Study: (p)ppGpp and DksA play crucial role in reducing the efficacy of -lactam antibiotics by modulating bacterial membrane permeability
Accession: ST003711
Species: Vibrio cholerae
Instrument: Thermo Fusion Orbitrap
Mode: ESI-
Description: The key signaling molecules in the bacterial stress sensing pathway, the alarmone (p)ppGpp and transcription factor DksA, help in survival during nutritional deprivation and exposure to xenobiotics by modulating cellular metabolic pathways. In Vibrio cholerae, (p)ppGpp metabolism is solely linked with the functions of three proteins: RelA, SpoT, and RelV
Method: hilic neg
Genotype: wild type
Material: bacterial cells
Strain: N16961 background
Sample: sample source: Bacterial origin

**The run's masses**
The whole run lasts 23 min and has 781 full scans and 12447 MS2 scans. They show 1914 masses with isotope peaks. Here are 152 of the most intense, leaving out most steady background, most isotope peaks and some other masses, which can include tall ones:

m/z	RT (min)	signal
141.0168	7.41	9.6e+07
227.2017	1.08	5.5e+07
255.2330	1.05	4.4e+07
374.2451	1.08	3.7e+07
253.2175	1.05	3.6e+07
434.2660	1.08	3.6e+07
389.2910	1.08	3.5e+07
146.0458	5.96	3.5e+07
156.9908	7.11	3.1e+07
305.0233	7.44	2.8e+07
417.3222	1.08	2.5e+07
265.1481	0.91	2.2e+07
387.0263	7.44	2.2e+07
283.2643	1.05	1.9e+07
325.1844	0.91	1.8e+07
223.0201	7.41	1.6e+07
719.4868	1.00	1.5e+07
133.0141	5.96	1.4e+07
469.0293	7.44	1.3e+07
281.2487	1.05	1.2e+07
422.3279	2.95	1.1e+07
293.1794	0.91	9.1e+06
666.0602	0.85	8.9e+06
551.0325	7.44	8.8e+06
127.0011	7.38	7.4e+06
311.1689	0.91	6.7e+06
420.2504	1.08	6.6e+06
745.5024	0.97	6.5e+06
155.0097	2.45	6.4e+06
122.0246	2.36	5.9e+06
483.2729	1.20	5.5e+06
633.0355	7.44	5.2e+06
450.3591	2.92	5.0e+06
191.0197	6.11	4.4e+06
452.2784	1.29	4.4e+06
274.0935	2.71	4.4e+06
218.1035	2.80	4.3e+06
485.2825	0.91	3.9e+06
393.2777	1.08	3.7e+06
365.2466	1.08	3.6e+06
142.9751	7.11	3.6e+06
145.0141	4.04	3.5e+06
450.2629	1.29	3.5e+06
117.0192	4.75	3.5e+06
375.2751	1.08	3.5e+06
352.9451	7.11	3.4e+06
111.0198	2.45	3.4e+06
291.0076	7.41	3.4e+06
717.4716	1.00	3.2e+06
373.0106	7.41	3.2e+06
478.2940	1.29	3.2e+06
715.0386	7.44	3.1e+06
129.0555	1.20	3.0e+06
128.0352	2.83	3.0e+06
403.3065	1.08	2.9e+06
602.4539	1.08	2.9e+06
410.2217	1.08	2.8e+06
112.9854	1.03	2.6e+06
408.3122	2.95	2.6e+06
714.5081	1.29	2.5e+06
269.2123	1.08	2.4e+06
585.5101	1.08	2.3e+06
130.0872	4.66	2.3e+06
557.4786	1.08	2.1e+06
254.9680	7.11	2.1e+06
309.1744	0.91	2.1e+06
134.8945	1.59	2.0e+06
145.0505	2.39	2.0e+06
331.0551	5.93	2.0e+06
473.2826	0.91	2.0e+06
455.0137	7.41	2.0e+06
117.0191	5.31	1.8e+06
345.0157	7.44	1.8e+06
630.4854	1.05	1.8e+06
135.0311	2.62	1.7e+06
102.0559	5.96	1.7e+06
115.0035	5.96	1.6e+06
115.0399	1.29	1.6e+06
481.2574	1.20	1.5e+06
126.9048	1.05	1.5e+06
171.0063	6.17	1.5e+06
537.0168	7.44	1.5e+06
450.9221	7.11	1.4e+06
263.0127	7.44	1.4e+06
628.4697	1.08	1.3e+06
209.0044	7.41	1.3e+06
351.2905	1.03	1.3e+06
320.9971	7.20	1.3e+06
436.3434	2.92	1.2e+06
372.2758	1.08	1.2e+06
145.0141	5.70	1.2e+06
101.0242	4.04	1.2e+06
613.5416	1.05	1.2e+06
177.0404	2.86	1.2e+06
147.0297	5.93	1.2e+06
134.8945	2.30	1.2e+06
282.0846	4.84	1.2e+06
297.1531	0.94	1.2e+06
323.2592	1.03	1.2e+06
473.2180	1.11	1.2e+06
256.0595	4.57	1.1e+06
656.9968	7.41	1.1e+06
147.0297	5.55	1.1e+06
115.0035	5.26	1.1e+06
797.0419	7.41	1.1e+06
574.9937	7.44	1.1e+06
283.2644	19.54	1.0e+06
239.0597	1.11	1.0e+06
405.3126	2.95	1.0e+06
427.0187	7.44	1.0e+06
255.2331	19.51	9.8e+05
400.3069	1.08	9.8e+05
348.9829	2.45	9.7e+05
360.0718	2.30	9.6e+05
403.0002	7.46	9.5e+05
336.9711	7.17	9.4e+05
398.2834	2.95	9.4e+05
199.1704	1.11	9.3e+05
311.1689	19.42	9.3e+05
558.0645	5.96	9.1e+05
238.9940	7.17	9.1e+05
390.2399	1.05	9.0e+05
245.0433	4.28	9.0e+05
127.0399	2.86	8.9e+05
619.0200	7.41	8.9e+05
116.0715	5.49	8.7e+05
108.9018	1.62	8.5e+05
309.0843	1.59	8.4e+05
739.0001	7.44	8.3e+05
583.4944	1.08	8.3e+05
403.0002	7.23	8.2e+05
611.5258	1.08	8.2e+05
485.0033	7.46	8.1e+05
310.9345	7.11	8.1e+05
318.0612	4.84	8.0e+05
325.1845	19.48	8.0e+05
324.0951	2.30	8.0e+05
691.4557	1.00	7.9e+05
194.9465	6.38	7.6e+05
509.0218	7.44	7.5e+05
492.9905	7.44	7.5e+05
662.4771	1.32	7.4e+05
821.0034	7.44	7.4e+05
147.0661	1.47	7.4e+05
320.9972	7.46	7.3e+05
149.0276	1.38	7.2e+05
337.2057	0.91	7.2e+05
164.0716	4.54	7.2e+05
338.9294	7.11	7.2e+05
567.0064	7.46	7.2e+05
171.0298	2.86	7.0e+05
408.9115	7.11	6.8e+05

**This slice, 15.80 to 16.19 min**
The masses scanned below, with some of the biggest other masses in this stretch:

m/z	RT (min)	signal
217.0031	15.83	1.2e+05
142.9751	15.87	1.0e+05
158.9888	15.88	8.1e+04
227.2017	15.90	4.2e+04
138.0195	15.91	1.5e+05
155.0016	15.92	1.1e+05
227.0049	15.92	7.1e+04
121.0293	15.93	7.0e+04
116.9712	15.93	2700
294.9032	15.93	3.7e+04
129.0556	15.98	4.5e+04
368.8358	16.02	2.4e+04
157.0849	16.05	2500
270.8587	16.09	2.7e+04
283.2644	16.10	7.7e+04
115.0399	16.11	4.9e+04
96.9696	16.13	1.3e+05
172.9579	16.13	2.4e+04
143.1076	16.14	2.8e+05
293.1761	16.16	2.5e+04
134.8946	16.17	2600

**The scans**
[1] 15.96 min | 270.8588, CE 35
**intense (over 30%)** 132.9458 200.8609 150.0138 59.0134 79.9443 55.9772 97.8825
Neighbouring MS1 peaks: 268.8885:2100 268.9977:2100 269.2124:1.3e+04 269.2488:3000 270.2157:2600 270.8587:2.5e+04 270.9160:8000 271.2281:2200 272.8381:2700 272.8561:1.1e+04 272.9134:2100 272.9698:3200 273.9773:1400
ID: Likely inorganic or metal-containing ion.

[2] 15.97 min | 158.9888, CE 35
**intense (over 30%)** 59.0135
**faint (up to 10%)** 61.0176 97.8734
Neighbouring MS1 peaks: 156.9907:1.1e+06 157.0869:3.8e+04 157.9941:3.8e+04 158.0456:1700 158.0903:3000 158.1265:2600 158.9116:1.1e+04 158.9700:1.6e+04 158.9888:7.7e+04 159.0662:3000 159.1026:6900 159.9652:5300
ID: Ranked ion formulas (unconfirmed): C3H8ClO3S- 0.10.

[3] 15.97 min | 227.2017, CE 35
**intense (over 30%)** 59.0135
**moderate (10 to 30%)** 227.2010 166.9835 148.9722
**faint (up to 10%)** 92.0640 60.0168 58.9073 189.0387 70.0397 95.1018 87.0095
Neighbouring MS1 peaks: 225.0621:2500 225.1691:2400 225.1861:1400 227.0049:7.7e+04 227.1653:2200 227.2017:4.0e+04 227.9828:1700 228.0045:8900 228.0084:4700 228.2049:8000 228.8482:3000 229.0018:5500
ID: C14H27O2-; most likely C14H28O2 as [M-H]-. No structure assigned. This scan alone may not settle the call. The spectrum may be mixed.
Fragment ions: 59.0135 C2H3O2-; 227.2010 C14H27O2- precursor
Possible structures for C14H28O2 [M-H]- (probability): 0.13 Dodecyl acetate, CCCCCCCCCCCCOC(C)=O; 0.87 other

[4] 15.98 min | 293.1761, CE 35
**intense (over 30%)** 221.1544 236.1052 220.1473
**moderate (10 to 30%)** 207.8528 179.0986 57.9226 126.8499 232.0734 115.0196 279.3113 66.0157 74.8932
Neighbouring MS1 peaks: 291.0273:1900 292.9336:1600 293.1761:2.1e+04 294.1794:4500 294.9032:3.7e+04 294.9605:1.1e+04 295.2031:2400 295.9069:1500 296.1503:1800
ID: The ion is C17H25O4-.

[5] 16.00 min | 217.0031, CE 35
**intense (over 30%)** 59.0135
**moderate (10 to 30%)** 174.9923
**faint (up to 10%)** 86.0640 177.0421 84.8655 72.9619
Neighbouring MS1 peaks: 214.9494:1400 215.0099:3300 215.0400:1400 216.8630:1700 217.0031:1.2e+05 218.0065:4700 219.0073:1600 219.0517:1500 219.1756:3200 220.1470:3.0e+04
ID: Ranked ion formulas (unconfirmed): C4H11O6P2- 0.18. Mass differences fit C2H2O to 174.9923.

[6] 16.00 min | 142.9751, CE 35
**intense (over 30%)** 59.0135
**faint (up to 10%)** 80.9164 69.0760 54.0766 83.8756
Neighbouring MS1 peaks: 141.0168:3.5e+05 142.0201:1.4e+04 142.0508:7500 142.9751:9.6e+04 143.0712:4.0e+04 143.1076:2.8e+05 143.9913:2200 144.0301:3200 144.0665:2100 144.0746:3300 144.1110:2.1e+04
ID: Tentative composition C2H4ClO5-. This ion alone may not settle the call. The spectrum may be mixed.

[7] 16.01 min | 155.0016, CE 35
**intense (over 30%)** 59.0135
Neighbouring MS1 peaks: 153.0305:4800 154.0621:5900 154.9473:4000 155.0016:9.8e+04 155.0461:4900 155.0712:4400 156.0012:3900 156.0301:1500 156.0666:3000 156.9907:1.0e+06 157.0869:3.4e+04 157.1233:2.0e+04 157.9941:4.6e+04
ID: Tentative composition C3H7O5S-. The call may need more than this one scan.
Fragment ions: 59.0135 C2H3O2- (CH4O3S lost)
Possible structures for C3H8O5S [M-H]- (probability): 0.45 LLQ, O=S(=O)(O)CC(O)CO; 0.03 2,2-dihydroxypropane-1-sulfonic acid, CC(O)(O)CS(=O)(=O)O; 0.52 other

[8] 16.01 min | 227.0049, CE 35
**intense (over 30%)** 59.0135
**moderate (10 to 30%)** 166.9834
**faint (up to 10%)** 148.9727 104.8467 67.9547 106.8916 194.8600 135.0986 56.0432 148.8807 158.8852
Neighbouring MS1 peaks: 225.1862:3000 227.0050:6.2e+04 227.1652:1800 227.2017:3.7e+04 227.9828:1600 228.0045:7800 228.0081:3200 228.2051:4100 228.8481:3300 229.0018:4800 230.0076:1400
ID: Ranked ion formulas (unconfirmed): C6H11O5S2- 0.47. Mass differences fit C2H4O2 to 166.9834.

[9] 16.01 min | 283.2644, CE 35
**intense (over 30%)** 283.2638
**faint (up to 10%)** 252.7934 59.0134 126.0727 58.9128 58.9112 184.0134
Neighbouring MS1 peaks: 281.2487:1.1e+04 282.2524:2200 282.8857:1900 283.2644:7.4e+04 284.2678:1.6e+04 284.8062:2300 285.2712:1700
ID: Tentative composition C18H35O2-.

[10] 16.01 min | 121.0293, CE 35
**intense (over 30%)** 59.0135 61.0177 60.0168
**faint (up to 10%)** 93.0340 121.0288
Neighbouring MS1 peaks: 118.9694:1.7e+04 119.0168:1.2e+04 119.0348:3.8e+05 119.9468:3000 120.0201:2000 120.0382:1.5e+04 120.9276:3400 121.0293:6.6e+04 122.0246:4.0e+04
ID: C7H5O2-; most likely C7H6O2 as [M-H]-. No structure assigned.

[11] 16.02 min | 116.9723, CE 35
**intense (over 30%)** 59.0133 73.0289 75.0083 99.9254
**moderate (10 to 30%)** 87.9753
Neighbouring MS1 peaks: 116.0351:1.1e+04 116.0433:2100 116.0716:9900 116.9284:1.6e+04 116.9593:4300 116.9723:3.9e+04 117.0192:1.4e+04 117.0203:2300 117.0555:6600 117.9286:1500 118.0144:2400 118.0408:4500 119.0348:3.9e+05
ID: No annotation. The spectrum may be mixed.

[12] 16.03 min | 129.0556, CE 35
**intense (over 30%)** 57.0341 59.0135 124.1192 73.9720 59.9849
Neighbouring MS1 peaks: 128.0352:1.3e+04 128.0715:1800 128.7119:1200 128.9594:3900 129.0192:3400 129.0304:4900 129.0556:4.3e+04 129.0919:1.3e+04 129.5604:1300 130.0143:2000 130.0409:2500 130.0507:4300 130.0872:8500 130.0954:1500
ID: Tentative composition C6H9O3-.
Fragment ions: 57.0341 C3H5O- (C3H4O2 lost); 59.0135 C2H3O2- (C4H6O lost)

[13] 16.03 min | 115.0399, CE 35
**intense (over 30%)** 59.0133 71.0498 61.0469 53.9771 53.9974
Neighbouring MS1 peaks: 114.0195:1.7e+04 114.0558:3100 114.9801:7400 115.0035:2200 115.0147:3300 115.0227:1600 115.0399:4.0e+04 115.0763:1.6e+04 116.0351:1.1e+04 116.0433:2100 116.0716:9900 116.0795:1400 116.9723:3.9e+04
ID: Tentative composition C5H7O3-.
Fragment ions: 59.0133 C2H3O2- (C3H4O lost); 71.0498 C4H7O- (CO2 lost)
Possible structures for C5H8O3 [M-H]- (probability): 0.25 5-oxopentanoate, O=CCCCC(=O)O; 0.75 other

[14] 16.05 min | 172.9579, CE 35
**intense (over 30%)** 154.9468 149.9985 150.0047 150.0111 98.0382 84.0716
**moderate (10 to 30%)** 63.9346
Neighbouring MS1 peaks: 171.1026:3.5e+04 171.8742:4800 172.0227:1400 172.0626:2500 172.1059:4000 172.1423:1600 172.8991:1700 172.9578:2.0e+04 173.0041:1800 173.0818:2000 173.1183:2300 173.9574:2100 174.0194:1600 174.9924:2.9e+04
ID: Likely inorganic or metal-containing ion. This scan alone may not settle the call.

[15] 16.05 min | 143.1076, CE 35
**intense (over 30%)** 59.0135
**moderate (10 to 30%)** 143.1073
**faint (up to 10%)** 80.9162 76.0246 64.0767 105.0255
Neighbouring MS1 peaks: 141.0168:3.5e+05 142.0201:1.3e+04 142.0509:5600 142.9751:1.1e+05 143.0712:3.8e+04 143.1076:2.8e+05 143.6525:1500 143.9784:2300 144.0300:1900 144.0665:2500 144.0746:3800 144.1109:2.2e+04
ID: C8H15O2-; most likely C8H16O2 as [M-H]-. No structure assigned.
Fragment ions: 59.0135 C2H3O2- (C6H12 lost); 143.1073 C8H15O2- precursor
Possible structures for C8H16O2 [M-H]- (probability): 0.25 Hexyl acetate, CCCCCCOC(C)=O; 0.75 other

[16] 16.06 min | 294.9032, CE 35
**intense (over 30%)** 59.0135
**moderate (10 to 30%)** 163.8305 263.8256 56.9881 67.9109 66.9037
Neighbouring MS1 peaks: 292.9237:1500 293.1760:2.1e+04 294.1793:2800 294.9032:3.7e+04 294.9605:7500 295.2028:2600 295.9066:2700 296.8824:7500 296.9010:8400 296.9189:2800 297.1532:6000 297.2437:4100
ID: Likely salt cluster ion: C4H6O8ClK2-. This scan alone may not settle the call.

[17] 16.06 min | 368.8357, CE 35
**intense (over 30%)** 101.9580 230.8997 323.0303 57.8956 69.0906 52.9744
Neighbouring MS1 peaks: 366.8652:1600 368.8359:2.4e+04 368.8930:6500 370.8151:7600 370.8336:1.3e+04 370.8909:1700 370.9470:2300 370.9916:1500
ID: Likely inorganic or metal-containing ion.

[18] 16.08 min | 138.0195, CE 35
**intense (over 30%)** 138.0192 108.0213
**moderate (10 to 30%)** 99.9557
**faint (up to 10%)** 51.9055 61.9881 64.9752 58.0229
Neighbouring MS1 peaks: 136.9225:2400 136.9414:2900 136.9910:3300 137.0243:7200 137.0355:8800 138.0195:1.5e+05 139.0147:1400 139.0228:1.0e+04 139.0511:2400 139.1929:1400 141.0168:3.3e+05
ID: Tentative composition C6H4NO3-.

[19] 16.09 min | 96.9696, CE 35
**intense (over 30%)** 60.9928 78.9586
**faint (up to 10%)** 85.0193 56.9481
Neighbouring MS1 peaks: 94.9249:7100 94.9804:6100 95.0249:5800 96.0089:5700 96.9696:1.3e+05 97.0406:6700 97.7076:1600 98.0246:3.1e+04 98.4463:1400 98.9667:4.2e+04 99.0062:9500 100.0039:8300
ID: Tentative composition CH2ClO3-. This scan alone may not settle the call.
Fragment ions: 60.9928 CHO3- (HCl lost); 78.9586 CClO2- (H2O lost)

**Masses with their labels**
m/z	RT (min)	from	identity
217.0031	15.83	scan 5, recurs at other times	not assigned (perhaps background, or a peak's tail)
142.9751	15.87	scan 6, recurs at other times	tentatively C2H4ClO5- (the spectrum may be mixed) (perhaps background, or a peak's tail)
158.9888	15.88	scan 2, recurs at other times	not assigned (perhaps background, or a peak's tail)
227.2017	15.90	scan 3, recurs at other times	probably C14H28O2 [M-H]- (the spectrum may be mixed) (perhaps background, or a peak's tail)
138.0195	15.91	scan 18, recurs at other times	tentatively C6H4NO3- (perhaps background, or a peak's tail)
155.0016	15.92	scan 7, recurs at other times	tentatively C3H7O5S- (perhaps background, or a peak's tail)
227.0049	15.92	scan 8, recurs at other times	not assigned (perhaps background, or a peak's tail)
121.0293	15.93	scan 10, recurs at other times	probably C7H6O2 [M-H]- (perhaps background, or a peak's tail)
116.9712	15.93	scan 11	not assigned
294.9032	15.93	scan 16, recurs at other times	probably a salt cluster ion (perhaps background, or a peak's tail)
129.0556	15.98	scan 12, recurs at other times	tentatively C6H9O3- (perhaps background, or a peak's tail)
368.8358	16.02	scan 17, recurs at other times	probably an inorganic or metal-containing ion (perhaps background, or a peak's tail)
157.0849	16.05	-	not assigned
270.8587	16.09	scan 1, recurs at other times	probably an inorganic or metal-containing ion (perhaps background, or a peak's tail)
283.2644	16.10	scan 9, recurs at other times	tentatively C18H35O2- (perhaps background, or a peak's tail)
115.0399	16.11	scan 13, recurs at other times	tentatively C5H7O3- (perhaps background, or a peak's tail)
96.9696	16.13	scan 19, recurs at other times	tentatively CH2ClO3- (perhaps background, or a peak's tail)
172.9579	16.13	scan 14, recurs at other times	probably an inorganic or metal-containing ion (perhaps background, or a peak's tail)
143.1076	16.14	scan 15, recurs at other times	probably C8H16O2 [M-H]- (perhaps background, or a peak's tail)
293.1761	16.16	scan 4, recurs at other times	probably C17H25O4- (perhaps background, or a peak's tail)
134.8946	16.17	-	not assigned